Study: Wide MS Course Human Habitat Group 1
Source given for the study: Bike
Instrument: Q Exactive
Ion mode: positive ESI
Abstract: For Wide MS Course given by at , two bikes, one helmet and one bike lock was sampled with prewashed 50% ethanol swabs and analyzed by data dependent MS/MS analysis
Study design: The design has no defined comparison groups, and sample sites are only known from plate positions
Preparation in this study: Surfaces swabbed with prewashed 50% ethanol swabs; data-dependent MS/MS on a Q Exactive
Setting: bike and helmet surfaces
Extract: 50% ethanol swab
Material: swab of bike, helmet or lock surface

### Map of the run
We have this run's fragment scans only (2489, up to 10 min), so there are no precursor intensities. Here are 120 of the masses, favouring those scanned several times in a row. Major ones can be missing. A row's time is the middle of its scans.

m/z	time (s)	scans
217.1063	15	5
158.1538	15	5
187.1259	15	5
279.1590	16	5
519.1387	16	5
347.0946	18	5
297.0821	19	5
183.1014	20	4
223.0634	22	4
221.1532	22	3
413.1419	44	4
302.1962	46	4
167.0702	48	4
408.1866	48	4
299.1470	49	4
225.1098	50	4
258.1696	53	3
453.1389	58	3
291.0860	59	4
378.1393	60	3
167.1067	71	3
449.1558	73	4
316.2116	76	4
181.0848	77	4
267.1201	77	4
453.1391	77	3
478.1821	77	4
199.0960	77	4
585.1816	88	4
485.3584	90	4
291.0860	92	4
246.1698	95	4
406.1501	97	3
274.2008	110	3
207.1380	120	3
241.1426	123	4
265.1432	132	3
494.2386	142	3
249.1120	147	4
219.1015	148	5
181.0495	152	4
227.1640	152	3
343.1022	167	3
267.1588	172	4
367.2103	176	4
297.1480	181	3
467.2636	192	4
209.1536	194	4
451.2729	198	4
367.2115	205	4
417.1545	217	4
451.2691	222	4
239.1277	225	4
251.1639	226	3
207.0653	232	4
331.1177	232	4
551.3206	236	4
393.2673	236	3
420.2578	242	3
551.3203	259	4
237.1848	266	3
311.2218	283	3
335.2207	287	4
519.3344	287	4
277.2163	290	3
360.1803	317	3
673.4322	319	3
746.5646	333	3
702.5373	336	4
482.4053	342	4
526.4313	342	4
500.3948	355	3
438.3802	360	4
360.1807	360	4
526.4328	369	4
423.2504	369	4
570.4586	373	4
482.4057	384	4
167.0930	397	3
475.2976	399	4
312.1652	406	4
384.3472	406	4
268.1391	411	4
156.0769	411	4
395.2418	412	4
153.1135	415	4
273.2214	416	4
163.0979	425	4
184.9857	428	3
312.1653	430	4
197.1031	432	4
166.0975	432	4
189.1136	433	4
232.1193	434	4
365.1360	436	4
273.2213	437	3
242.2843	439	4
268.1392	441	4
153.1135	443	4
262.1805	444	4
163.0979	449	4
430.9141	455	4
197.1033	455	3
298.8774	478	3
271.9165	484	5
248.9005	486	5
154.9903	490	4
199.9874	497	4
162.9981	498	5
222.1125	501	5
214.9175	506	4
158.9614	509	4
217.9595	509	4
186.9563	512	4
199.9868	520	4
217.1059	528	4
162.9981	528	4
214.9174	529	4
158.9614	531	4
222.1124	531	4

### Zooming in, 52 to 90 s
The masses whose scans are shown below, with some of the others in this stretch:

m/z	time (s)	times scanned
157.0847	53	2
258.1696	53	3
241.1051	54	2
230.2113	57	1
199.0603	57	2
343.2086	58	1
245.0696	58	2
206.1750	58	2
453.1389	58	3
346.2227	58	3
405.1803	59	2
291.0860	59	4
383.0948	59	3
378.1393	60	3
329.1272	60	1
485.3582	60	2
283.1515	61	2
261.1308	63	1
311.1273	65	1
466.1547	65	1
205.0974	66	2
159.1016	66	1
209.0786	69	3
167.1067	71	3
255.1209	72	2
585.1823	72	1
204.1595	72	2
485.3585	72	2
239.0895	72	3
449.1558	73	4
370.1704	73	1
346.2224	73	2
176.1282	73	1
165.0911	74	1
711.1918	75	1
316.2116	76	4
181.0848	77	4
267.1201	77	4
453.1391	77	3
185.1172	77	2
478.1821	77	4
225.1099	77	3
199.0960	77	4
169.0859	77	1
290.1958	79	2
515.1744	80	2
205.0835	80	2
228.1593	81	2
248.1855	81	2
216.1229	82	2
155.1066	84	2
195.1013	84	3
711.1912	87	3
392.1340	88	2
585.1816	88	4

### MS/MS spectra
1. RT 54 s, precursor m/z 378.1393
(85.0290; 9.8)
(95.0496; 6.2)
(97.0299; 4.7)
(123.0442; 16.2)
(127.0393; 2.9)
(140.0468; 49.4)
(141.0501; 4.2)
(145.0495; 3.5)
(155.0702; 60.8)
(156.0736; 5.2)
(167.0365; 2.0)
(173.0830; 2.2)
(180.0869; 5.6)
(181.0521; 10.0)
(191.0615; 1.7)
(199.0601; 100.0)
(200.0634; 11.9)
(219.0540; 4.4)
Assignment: [M+NH4]+ of C15H20O10: Glucosyringic acid, COc1cc(C(=O)O)cc(OC)c1OC1OC(CO)C(O)C(O)C1O, or an isomer much like it. Confidence 0.94. Class: Tannins.
Peak assignments:
  85.0290: C4H5O2+
  95.0496: C6H7O+
  123.0442: C7H7O2+
  140.0468: C7H8O3+•
  155.0702: C8H11O3+
  180.0869: C6H14NO5+
  199.0601: C9H11O5+
Candidates for C15H20O10 [M+NH4]+, with the chance of each:
  Glucosyringic acid, COc1cc(C(=O)O)cc(OC)c1OC1OC(CO)C(O)C(O)C1O 0.40
  Benzoic acid + 1O, 2MeO, O-Hex, COc1cc(C(=O)OC2OC(CO)C(O)C(O)C2O)cc(OC)c1O 0.12
  something else 0.48

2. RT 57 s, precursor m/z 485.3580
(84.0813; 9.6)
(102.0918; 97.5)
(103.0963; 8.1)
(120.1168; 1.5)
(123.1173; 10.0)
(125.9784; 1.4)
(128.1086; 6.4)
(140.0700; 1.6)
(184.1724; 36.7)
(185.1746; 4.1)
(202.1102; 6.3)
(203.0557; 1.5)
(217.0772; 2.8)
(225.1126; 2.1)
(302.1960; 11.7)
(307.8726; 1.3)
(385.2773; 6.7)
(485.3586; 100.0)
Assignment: [M+H]+ of C26H48N2O6, probably CC1(C)CC(OC(=O)CCC(=O)OC2CC(C)(C)N(CCO)C(C)(C)C2)CC(C)(C)N1CCO. Confidence 0.71. Class: Piperidines.
Peak assignments:
  84.0813: C5H10N+ tetrahydropyridinium (piperidine type)
  102.0918: C5H12NO+
  123.1173: C9H15+
  302.1960: C15H28NO5+ (*OC(=O)CCC(=O)OC1CC(C)(C)N(CCO)C(C)(C)C1)
  485.3586: C26H49N2O6+ (precursor)
Candidates for C26H48N2O6 [M+H]+, with the chance of each:
  CC1(C)CC(OC(=O)CCC(=O)OC2CC(C)(C)N(CCO)C(C)(C)C2)CC(C)(C)N1CCO 0.71
  CCON1C(C)(C)CC(OC(=O)CCC(=O)OC2CC(C)(C)N(OCC)C(C)(C)C2)CC1(C)C 0.04
  something else 0.25

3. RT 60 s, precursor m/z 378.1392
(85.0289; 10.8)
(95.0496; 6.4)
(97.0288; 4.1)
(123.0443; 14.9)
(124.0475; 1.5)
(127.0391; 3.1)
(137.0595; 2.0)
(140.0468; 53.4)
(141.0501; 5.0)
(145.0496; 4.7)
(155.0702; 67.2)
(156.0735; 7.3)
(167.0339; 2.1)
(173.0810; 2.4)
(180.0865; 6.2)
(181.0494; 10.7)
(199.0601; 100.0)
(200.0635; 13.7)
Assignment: [M+NH4]+ of C15H20O10: Glucosyringic acid, COc1cc(C(=O)O)cc(OC)c1OC1OC(CO)C(O)C(O)C1O, or an isomer much like it. Confidence 0.94. Class: Tannins.
Peak assignments:
  85.0289: C4H5O2+
  95.0496: C6H7O+
  97.0288: C5H5O2+
  123.0443: C7H7O2+
  140.0468: C7H8O3+•
  145.0496: C6H9O4+
  155.0702: C8H11O3+
  180.0865: C6H14NO5+
  181.0494: C9H9O4+
  199.0601: C9H11O5+
Candidates for C15H20O10 [M+NH4]+, with the chance of each:
  Glucosyringic acid, COc1cc(C(=O)O)cc(OC)c1OC1OC(CO)C(O)C(O)C1O 0.40
  Benzoic acid + 1O, 2MeO, O-Hex, COc1cc(C(=O)OC2OC(CO)C(O)C(O)C2O)cc(OC)c1O 0.12
  something else 0.48

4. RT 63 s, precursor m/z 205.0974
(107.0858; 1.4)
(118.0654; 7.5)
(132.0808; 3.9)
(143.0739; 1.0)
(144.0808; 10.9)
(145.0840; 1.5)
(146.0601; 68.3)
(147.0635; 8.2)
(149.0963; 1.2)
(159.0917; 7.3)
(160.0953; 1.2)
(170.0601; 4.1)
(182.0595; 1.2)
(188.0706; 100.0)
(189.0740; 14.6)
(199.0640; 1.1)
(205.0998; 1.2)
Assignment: [M+H]+, C11H12N2O2, c12ccccc1[nH]cc2CC(N)C(=O)O, Tryptophan [level 2] Alternative with the same formula: O=C(O)CNCc1c[nH]c2ccccc12. (Organoheterocyclic compounds / Indoles and derivatives).
Peak assignments:
  118.0654: C8H8N+
  132.0808: C9H10N+
  144.0808: C10H10N+
  146.0601: C9H8NO+
  159.0917: C10H11N2+
  170.0601: C11H8NO+
  188.0706: C11H10NO2+
  205.0998: C11H13N2O2+ (precursor)

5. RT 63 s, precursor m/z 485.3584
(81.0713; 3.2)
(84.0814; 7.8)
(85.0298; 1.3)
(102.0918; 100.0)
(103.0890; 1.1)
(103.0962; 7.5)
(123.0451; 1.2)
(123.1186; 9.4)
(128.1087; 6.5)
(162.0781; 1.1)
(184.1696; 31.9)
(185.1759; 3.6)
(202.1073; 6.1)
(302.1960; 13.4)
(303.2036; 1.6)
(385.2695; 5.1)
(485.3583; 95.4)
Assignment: [M+H]+ of C26H48N2O6, probably CC1(C)CC(OC(=O)CCC(=O)OC2CC(C)(C)N(CCO)C(C)(C)C2)CC(C)(C)N1CCO. Confidence 0.71. Class: Piperidines.
Peak assignments:
  84.0814: C5H10N+ tetrahydropyridinium (piperidine type)
  102.0918: C5H12NO+
  184.1696: C11H22NO+ (*C1CC(C)(C)N(CCO)C(C)(C)C1)
  202.1073: C9H16NO4+
  302.1960: C15H28NO5+ (*OC(=O)CCC(=O)OC1CC(C)(C)N(CCO)C(C)(C)C1)
  385.2695: C20H37N2O5+
  485.3583: C26H49N2O6+ (precursor)
Candidates for C26H48N2O6 [M+H]+, with the chance of each:
  CC1(C)CC(OC(=O)CCC(=O)OC2CC(C)(C)N(CCO)C(C)(C)C2)CC(C)(C)N1CCO 0.71
  CCON1C(C)(C)CC(OC(=O)CCC(=O)OC2CC(C)(C)N(OCC)C(C)(C)C2)CC1(C)C 0.04
  something else 0.25

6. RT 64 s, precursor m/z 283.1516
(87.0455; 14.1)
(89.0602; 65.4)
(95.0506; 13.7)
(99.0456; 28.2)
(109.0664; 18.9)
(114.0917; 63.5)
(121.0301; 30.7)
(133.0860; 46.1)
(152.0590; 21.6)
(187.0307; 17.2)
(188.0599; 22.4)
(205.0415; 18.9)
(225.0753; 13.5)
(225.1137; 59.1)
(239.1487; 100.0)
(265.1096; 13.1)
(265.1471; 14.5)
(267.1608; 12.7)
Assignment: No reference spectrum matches. No formula scored well. Low-mass fragments fit 114.0917 C6H12NO+, 89.0602 C4H9O2+. Possible markers: 89.0602 (polyethylene glycol unit).

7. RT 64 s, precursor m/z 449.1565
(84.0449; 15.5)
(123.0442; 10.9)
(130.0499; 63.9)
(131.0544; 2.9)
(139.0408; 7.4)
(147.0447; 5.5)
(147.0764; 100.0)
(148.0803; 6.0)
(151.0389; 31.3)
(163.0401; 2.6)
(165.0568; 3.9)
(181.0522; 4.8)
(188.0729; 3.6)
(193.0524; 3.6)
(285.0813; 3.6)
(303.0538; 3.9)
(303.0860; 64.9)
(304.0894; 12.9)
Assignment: Ion C21H25N2O9+, likely [M+H]+ of C21H24N2O9; structure open. Confidence 0.88.
Peak assignments:
  84.0449: C4H6NO+
  123.0442: C7H7O2+
  130.0499: C5H8NO3+
  147.0447: C9H7O2+
  147.0764: C5H11N2O3+
  151.0389: C8H7O3+
  303.0860: C16H15O6+
Candidates for C21H24N2O9 [M+H]+, with the chance of each:
  NC(=O)CCC(NCc1c(O)cc(O)c2c1OC(c1ccc(O)c(O)c1)C(O)C2)C(=O)O (in silico) 0.15
  something else 0.85

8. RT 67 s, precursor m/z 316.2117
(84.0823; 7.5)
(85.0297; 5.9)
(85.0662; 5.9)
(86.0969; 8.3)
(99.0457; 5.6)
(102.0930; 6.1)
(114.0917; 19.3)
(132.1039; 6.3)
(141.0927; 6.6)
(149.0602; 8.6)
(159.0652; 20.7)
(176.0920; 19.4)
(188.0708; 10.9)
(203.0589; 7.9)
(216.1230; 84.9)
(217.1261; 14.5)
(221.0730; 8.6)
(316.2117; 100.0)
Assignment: Best ion formula, uncertain: C16H30NO5+. This scan alone may not settle the call. Confidence 0.73.
Peak assignments:
  86.0969: C5H12N+
  114.0917: C6H12NO+
  149.0602: C9H9O2+
  159.0652: C7H11O4+
  176.0920: C7H14NO4+
  216.1230: C10H18NO4+
  316.2117: C16H30NO5+ (precursor)
Candidates for C16H29NO5 [M+H]+, with the chance of each:
  COC(=O)CCC(=O)OCCN1C(C)(C)CC(O)CC1(C)C 0.27
  C=C(CC(=O)OC)OOCCN1C(C)(C)CC(O)CC1(C)C 0.11
  something else 0.62

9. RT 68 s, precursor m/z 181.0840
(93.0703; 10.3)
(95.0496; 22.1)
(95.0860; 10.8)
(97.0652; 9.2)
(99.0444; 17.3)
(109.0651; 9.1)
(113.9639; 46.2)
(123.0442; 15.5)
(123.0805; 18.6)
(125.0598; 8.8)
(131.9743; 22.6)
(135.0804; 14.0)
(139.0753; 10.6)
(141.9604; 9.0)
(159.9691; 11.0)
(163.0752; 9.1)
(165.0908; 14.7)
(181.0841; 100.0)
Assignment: Best ion formula, uncertain: C8H14NaO3+. The call may need more than this one scan.

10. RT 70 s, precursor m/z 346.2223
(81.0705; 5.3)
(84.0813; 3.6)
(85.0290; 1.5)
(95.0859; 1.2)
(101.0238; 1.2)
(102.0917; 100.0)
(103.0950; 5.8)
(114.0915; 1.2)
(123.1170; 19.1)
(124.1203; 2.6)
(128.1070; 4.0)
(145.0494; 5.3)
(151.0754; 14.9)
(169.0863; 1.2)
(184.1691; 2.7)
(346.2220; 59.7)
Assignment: Ion C17H32NO6+, likely [M+H]+ of C17H31NO6; structure open. Confidence 0.98.
Peak assignments:
  81.0705: C6H9+
  102.0917: C5H12NO+
  123.1170: C9H15+
  145.0494: C6H9O4+
  151.0754: C9H11O2+
  346.2220: C17H32NO6+ (precursor)
Candidates for C17H31NO6 [M+H]+, with the chance of each:
  CC1(C)CC(OC(=O)CCC(=O)OCCO)CC(C)(C)N1CCO (in silico) 0.16
  CC1(C)CC(OCCOC(=O)CCC(=O)O)CC(C)(C)N1CCO (in silico) 0.05
  something else 0.79

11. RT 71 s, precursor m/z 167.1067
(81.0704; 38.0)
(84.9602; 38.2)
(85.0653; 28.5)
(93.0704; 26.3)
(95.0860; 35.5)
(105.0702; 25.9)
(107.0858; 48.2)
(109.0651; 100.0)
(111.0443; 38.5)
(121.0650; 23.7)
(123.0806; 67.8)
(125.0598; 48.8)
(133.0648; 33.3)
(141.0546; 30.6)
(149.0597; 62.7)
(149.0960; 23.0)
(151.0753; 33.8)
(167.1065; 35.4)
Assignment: Ion C10H15O2+, likely [M+H]+ of C10H14O2; structure open. Confidence 0.91.
Peak assignments:
  81.0704: C6H9+
  85.0653: C5H9O+
  93.0704: C7H9+
  95.0860: C7H11+
  105.0702: C8H9+
  107.0858: C8H11+
  109.0651: C7H9O+
  111.0443: C6H7O2+
  121.0650: C8H9O+
  125.0598: C7H9O2+
  133.0648: C9H9O+
  151.0753: C9H11O2+
  167.1065: C10H15O2+ (precursor)

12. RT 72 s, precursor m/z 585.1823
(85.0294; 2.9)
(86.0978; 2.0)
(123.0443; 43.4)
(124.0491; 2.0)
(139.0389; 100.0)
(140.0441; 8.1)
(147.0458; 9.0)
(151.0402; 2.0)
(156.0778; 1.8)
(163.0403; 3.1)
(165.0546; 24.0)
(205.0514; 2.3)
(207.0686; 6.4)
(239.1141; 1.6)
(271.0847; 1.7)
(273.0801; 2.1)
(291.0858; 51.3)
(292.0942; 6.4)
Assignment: The ion is C26H33O15+. Confidence 1.00. Class: Flavonoids.
Peak assignments:
  123.0443: C7H7O2+
  139.0389: C7H7O3+
  165.0546: C9H9O3+
  291.0858: C15H15O6+

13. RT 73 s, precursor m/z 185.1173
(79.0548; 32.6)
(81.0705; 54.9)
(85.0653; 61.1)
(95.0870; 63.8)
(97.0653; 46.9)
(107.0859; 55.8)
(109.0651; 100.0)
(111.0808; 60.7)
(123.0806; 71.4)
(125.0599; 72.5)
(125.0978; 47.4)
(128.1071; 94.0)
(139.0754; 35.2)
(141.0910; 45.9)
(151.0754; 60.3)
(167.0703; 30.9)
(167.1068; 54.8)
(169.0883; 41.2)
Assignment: Ion C10H17O3+, likely [M+H]+ of C10H16O3; structure open. Confidence 0.94.
Peak assignments:
  79.0548: C6H7+
  81.0705: C6H9+
  85.0653: C5H9O+
  97.0653: C6H9O+
  107.0859: C8H11+
  109.0651: C7H9O+
  111.0808: C7H11O+
  125.0599: C7H9O2+
  139.0754: C8H11O2+
  141.0910: C8H13O2+
  151.0754: C9H11O2+
  167.1068: C10H15O2+

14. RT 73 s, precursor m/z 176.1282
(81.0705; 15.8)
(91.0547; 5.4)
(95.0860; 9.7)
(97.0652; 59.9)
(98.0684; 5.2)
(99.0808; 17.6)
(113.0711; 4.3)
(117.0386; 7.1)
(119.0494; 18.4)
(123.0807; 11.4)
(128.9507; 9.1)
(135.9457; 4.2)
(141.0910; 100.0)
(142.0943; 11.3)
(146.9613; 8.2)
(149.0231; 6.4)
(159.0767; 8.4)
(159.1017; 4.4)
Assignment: Ion C8H18NO3+, likely [M+NH4]+ of C8H14O3; structure open. Confidence 0.98.
Peak assignments:
  81.0705: C6H9+
  91.0547: C7H7+
  95.0860: C7H11+
  97.0652: C6H9O+
  99.0808: C6H11O+
  141.0910: C8H13O2+
  159.1017: C8H15O3+

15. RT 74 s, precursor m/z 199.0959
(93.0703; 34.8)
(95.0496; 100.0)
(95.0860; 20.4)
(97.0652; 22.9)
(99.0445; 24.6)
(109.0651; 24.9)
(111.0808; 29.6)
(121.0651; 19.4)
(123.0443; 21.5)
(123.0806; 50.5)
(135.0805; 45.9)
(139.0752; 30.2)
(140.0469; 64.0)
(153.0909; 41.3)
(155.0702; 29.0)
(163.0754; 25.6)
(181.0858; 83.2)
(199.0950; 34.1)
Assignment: Ion C10H15O4+, likely [M+H]+ of C10H14O4; structure open. Confidence 0.94.
Peak assignments:
  93.0703: C7H9+
  95.0496: C6H7O+
  95.0860: C7H11+
  97.0652: C6H9O+
  99.0445: C5H7O2+
  109.0651: C7H9O+
  111.0808: C7H11O+
  121.0651: C8H9O+
  123.0443: C7H7O2+
  139.0752: C8H11O2+
  140.0469: C7H8O3+•
  155.0702: C8H11O3+
  163.0754: C10H11O2+
  181.0858: C10H13O3+
  199.0950: C10H15O4+ (precursor)

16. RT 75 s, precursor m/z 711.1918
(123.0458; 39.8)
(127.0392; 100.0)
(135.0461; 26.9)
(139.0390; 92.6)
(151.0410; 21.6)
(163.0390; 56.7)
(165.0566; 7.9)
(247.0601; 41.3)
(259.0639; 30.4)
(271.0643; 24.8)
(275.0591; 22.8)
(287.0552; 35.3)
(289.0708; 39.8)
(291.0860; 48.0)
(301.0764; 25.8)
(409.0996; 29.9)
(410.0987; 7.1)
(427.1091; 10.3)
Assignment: Ion C35H35O16+, likely [M+H]+ of C35H34O16; structure open. Confidence 0.96. Class: Flavonoids.
Peak assignments:
  127.0392: C6H7O3+
  139.0390: C7H7O3+
  163.0390: C9H7O3+
  247.0601: C13H11O5+
  287.0552: C15H11O6+
  289.0708: C15H13O6+
  291.0860: C15H15O6+
  301.0764: C9H17O11+
  409.0996: C15H21O13+
  427.1091: C15H23O14+
Candidates for C35H34O16 [M+H]+, with the chance of each:
  Oc1cc(O)c2c(c1)OC(c1ccc(O)c(O)c1)C(OC1OCC(O)C(O)C1O)C2c1c(O)cc(O)c2c1OC(c1ccc(O)c(O)c1)C(O)C2 (in silico) 0.16
  Oc1cc(O)c2c(c1)OC(c1ccc(O)c(O)c1)C(O)C2c1c(OC2OCC(O)C(O)C2O)cc(O)c2c1OC(c1ccc(O)c(O)c1)C(O)C2 0.06
  something else 0.78

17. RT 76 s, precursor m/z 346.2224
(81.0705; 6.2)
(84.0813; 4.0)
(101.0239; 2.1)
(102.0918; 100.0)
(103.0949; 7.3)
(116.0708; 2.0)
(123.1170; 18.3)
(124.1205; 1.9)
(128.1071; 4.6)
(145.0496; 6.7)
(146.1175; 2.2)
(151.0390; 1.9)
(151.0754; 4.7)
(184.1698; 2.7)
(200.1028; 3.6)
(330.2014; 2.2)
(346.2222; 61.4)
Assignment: Ion C17H32NO6+, likely [M+H]+ of C17H31NO6; structure open. Confidence 0.98.
Peak assignments:
  81.0705: C6H9+
  84.0813: C5H10N+
  102.0918: C5H12NO+
  123.1170: C9H15+
  128.1071: C7H14NO+
  145.0496: C6H9O4+
  151.0754: C9H11O2+
  346.2222: C17H32NO6+ (precursor)
Candidates for C17H31NO6 [M+H]+, with the chance of each:
  CC1(C)CC(OC(=O)CCC(=O)OCCO)CC(C)(C)N1CCO (in silico) 0.16
  CC1(C)CC(OCCOC(=O)CCC(=O)O)CC(C)(C)N1CCO (in silico) 0.05
  something else 0.79

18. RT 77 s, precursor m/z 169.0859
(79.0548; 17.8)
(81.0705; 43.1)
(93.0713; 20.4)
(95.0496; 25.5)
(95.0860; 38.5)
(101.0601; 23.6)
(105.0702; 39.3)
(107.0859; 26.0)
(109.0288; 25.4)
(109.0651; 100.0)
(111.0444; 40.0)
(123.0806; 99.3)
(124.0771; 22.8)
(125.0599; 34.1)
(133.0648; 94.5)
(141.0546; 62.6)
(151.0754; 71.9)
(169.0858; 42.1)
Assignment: The ion is C9H13O3+. Confidence 1.00.
Peak assignments:
  79.0548: C6H7+
  81.0705: C6H9+
  95.0496: C6H7O+
  95.0860: C7H11+
  101.0601: C5H9O2+
  105.0702: C8H9+
  107.0859: C8H11+
  109.0288: C6H5O2+
  109.0651: C7H9O+
  111.0444: C6H7O2+
  125.0599: C7H9O2+
  133.0648: C9H9O+
  141.0546: C7H9O3+
  151.0754: C9H11O2+
  169.0858: C9H13O3+ (precursor)

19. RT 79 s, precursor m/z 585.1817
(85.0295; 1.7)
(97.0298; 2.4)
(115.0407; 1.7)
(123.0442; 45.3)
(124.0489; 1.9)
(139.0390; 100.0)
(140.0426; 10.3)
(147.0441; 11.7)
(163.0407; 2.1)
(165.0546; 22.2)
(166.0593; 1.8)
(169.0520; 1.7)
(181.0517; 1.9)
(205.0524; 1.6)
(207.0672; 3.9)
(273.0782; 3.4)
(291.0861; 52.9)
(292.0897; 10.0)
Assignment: The ion is C26H33O15+. Confidence 1.00. Class: Flavonoids.
Peak assignments:
  123.0442: C7H7O2+
  139.0390: C7H7O3+
  147.0441: C9H7O2+
  165.0546: C9H9O3+
  291.0861: C15H15O6+

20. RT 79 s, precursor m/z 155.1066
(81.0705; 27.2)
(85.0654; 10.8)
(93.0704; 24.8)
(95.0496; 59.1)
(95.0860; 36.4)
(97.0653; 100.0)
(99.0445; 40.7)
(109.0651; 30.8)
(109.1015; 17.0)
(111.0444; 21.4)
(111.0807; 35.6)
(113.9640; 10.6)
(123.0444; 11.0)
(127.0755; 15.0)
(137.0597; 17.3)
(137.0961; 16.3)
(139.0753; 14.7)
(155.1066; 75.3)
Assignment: Ion C9H15O2+, likely [M+H]+ of C9H14O2; structure open. Confidence 0.84.
Peak assignments:
  81.0705: C6H9+
  85.0654: C5H9O+
  93.0704: C7H9+
  95.0496: C6H7O+
  95.0860: C7H11+
  97.0653: C6H9O+
  99.0445: C5H7O2+
  109.0651: C7H9O+
  109.1015: C8H13+
  111.0444: C6H7O2+
  111.0807: C7H11O+
  127.0755: C7H11O2+
  137.0961: C9H13O+
  139.0753: C8H11O2+
  155.1066: C9H15O2+ (precursor)

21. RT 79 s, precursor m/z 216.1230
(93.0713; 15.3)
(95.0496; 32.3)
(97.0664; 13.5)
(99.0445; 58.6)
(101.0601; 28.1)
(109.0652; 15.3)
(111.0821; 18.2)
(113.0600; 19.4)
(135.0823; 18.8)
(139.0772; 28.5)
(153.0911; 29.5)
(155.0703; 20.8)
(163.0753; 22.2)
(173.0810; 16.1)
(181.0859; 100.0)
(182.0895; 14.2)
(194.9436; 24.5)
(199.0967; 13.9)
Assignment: Comes out with scan 15, and the two masses fit one molecule, C10H14O4, as [M+H]+ there and [M+NH4]+ here. The ion is then C10H18NO4+.
Peak assignments:
  95.0496: C6H7O+
  99.0445: C5H7O2+
  101.0601: C5H9O2+
  109.0652: C7H9O+
  113.0600: C6H9O2+
  155.0703: C8H11O3+
  163.0753: C10H11O2+
  173.0810: C8H13O4+
  181.0859: C10H13O3+
  199.0967: C10H15O4+
Candidates for C10H14O4 [M+NH4]+, with the chance of each:
  1-(2-methyl-5-oxooxolan-2-yl)pentane-1,4-dione, CC(=O)CCC(=O)C1(C)CCC(=O)O1 0.23
  CC1C2OC3(C)CC(=O)C1CC3(O)O2 0.03
  something else 0.74

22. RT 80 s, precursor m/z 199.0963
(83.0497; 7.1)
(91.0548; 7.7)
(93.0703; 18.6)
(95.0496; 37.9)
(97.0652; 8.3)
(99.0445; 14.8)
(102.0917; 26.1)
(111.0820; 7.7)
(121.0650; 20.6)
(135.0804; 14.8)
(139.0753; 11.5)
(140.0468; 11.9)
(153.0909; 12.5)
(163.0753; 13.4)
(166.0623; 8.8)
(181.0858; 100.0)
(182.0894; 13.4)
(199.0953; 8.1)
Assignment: The ion is C10H15O4+. Confidence 1.00.
Peak assignments:
  83.0497: C5H7O+
  91.0548: C7H7+
  93.0703: C7H9+
  95.0496: C6H7O+
  97.0652: C6H9O+
  99.0445: C5H7O2+
  121.0650: C8H9O+
  139.0753: C8H11O2+
  140.0468: C7H8O3+•
  163.0753: C10H11O2+
  181.0858: C10H13O3+
  199.0953: C10H15O4+ (precursor)

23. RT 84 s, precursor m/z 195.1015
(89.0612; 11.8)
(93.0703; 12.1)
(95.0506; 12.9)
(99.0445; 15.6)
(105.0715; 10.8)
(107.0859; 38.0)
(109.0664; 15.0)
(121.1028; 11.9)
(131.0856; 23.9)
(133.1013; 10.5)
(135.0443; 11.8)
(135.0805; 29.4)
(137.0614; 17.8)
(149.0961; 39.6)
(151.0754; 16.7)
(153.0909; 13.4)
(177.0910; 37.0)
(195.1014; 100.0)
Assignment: The ion is C11H15O3+. Confidence 1.00.
Peak assignments:
  93.0703: C7H9+
  99.0445: C5H7O2+
  107.0859: C8H11+
  131.0856: C10H11+
  135.0443: C8H7O2+
  151.0754: C9H11O2+
  177.0910: C11H13O2+
  195.1014: C11H15O3+ (precursor)

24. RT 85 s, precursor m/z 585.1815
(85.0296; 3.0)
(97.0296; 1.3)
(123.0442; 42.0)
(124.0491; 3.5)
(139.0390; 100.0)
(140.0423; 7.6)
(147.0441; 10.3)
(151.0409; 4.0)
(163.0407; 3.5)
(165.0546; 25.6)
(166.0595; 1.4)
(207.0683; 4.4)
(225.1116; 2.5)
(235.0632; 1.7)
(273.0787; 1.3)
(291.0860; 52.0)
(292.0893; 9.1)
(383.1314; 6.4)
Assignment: Ion C26H33O15+, likely [M+H]+ of C26H32O15; structure open. Confidence 0.98. Class: Flavonoids.
Peak assignments:
  123.0442: C7H7O2+
  139.0390: C7H7O3+
  147.0441: C9H7O2+
  165.0546: C9H9O3+
  291.0860: C15H15O6+

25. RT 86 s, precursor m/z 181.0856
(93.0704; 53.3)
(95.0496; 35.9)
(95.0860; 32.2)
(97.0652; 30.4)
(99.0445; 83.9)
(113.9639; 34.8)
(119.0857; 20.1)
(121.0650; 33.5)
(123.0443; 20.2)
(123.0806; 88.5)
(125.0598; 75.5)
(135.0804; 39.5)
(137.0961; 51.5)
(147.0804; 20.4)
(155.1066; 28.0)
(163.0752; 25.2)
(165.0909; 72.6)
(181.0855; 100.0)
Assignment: Elutes with scan 15, and the two masses fit one molecule, C10H14O4, as [M+H]+ there and [M+H-H2O]+ here. The ion is then C10H13O3+.
Peak assignments:
  93.0704: C7H9+
  95.0496: C6H7O+
  95.0860: C7H11+
  97.0652: C6H9O+
  99.0445: C5H7O2+
  119.0857: C9H11+
  121.0650: C8H9O+
  123.0443: C7H7O2+
  125.0598: C7H9O2+
  137.0961: C9H13O+
  163.0752: C10H11O2+
  181.0855: C10H13O3+ (precursor)

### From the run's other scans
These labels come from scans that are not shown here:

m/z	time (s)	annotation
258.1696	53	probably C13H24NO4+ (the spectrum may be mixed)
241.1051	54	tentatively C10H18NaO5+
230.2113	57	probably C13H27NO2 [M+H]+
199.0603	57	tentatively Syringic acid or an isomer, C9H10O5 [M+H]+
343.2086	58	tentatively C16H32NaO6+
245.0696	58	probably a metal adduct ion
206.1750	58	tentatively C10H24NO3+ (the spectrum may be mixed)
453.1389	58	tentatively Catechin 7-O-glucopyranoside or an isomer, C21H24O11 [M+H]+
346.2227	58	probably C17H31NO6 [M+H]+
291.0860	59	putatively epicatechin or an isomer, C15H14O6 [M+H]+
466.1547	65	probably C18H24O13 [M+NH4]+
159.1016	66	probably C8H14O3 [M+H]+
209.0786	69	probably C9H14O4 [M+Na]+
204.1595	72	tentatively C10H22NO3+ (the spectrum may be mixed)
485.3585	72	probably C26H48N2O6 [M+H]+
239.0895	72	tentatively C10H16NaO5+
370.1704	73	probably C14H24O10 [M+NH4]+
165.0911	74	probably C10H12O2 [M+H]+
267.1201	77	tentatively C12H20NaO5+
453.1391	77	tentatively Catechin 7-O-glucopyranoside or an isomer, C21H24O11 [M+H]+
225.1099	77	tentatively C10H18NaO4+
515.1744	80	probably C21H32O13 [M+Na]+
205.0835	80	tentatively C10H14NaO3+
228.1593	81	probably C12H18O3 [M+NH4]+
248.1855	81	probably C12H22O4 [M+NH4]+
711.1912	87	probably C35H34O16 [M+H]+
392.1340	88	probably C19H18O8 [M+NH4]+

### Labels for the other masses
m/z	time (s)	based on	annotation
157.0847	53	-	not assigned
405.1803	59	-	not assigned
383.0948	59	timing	probably [M+Na]+ of the molecule that gives 378.1393 (Glucosyringic acid or an isomer)
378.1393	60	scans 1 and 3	Glucosyringic acid or an isomer, C15H20O10 [M+NH4]+
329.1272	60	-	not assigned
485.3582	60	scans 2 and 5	likely CC1(C)CC(OC(=O)CCC(=O)OC2CC(C)(C)N(CCO)C(C)(C)C2)CC(C)(C)N1CCO, C26H48N2O6 [M+H]+, usually a lab contaminant
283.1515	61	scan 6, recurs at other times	not assigned (perhaps background, or a peak's tail)
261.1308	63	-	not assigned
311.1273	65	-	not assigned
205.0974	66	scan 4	putatively Tryptophan or an isomer, C11H12N2O2 [M+H]+
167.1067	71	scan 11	probably C10H14O2 [M+H]+
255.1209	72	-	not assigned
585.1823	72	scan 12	C26H33O15+
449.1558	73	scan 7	probably C21H24N2O9 [M+H]+
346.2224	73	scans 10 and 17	probably C17H31NO6 [M+H]+
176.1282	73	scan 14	probably C8H14O3 [M+NH4]+
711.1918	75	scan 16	probably C35H34O16 [M+H]+
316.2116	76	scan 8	tentatively C16H30NO5+
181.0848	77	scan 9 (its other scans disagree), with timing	tentatively C8H14NaO3+, though it may just be [M+H-H2O]+ of the molecule that gives 199.0960 (C10H14O4)
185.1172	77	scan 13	probably C10H16O3 [M+H]+
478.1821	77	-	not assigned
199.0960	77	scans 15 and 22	probably C10H14O4 [M+H]+
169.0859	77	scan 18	C9H13O3+
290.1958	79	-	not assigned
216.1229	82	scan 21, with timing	probably [M+NH4]+ of the molecule that gives 199.0960 (C10H14O4)
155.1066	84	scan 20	probably C9H14O2 [M+H]+
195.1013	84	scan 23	C11H15O3+
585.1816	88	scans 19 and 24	probably C26H32O15 [M+H]+

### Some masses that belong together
- At 60 s, 2 masses probably come from one molecule, Glucosyringic acid or an isomer (C15H20O10): 378.1393 [M+NH4]+ and 383.0948 [M+Na]+.
- At 77 s, 2 masses probably come from one molecule, C10H14O4: 199.0960 [M+H]+ and 216.1229 [M+NH4]+.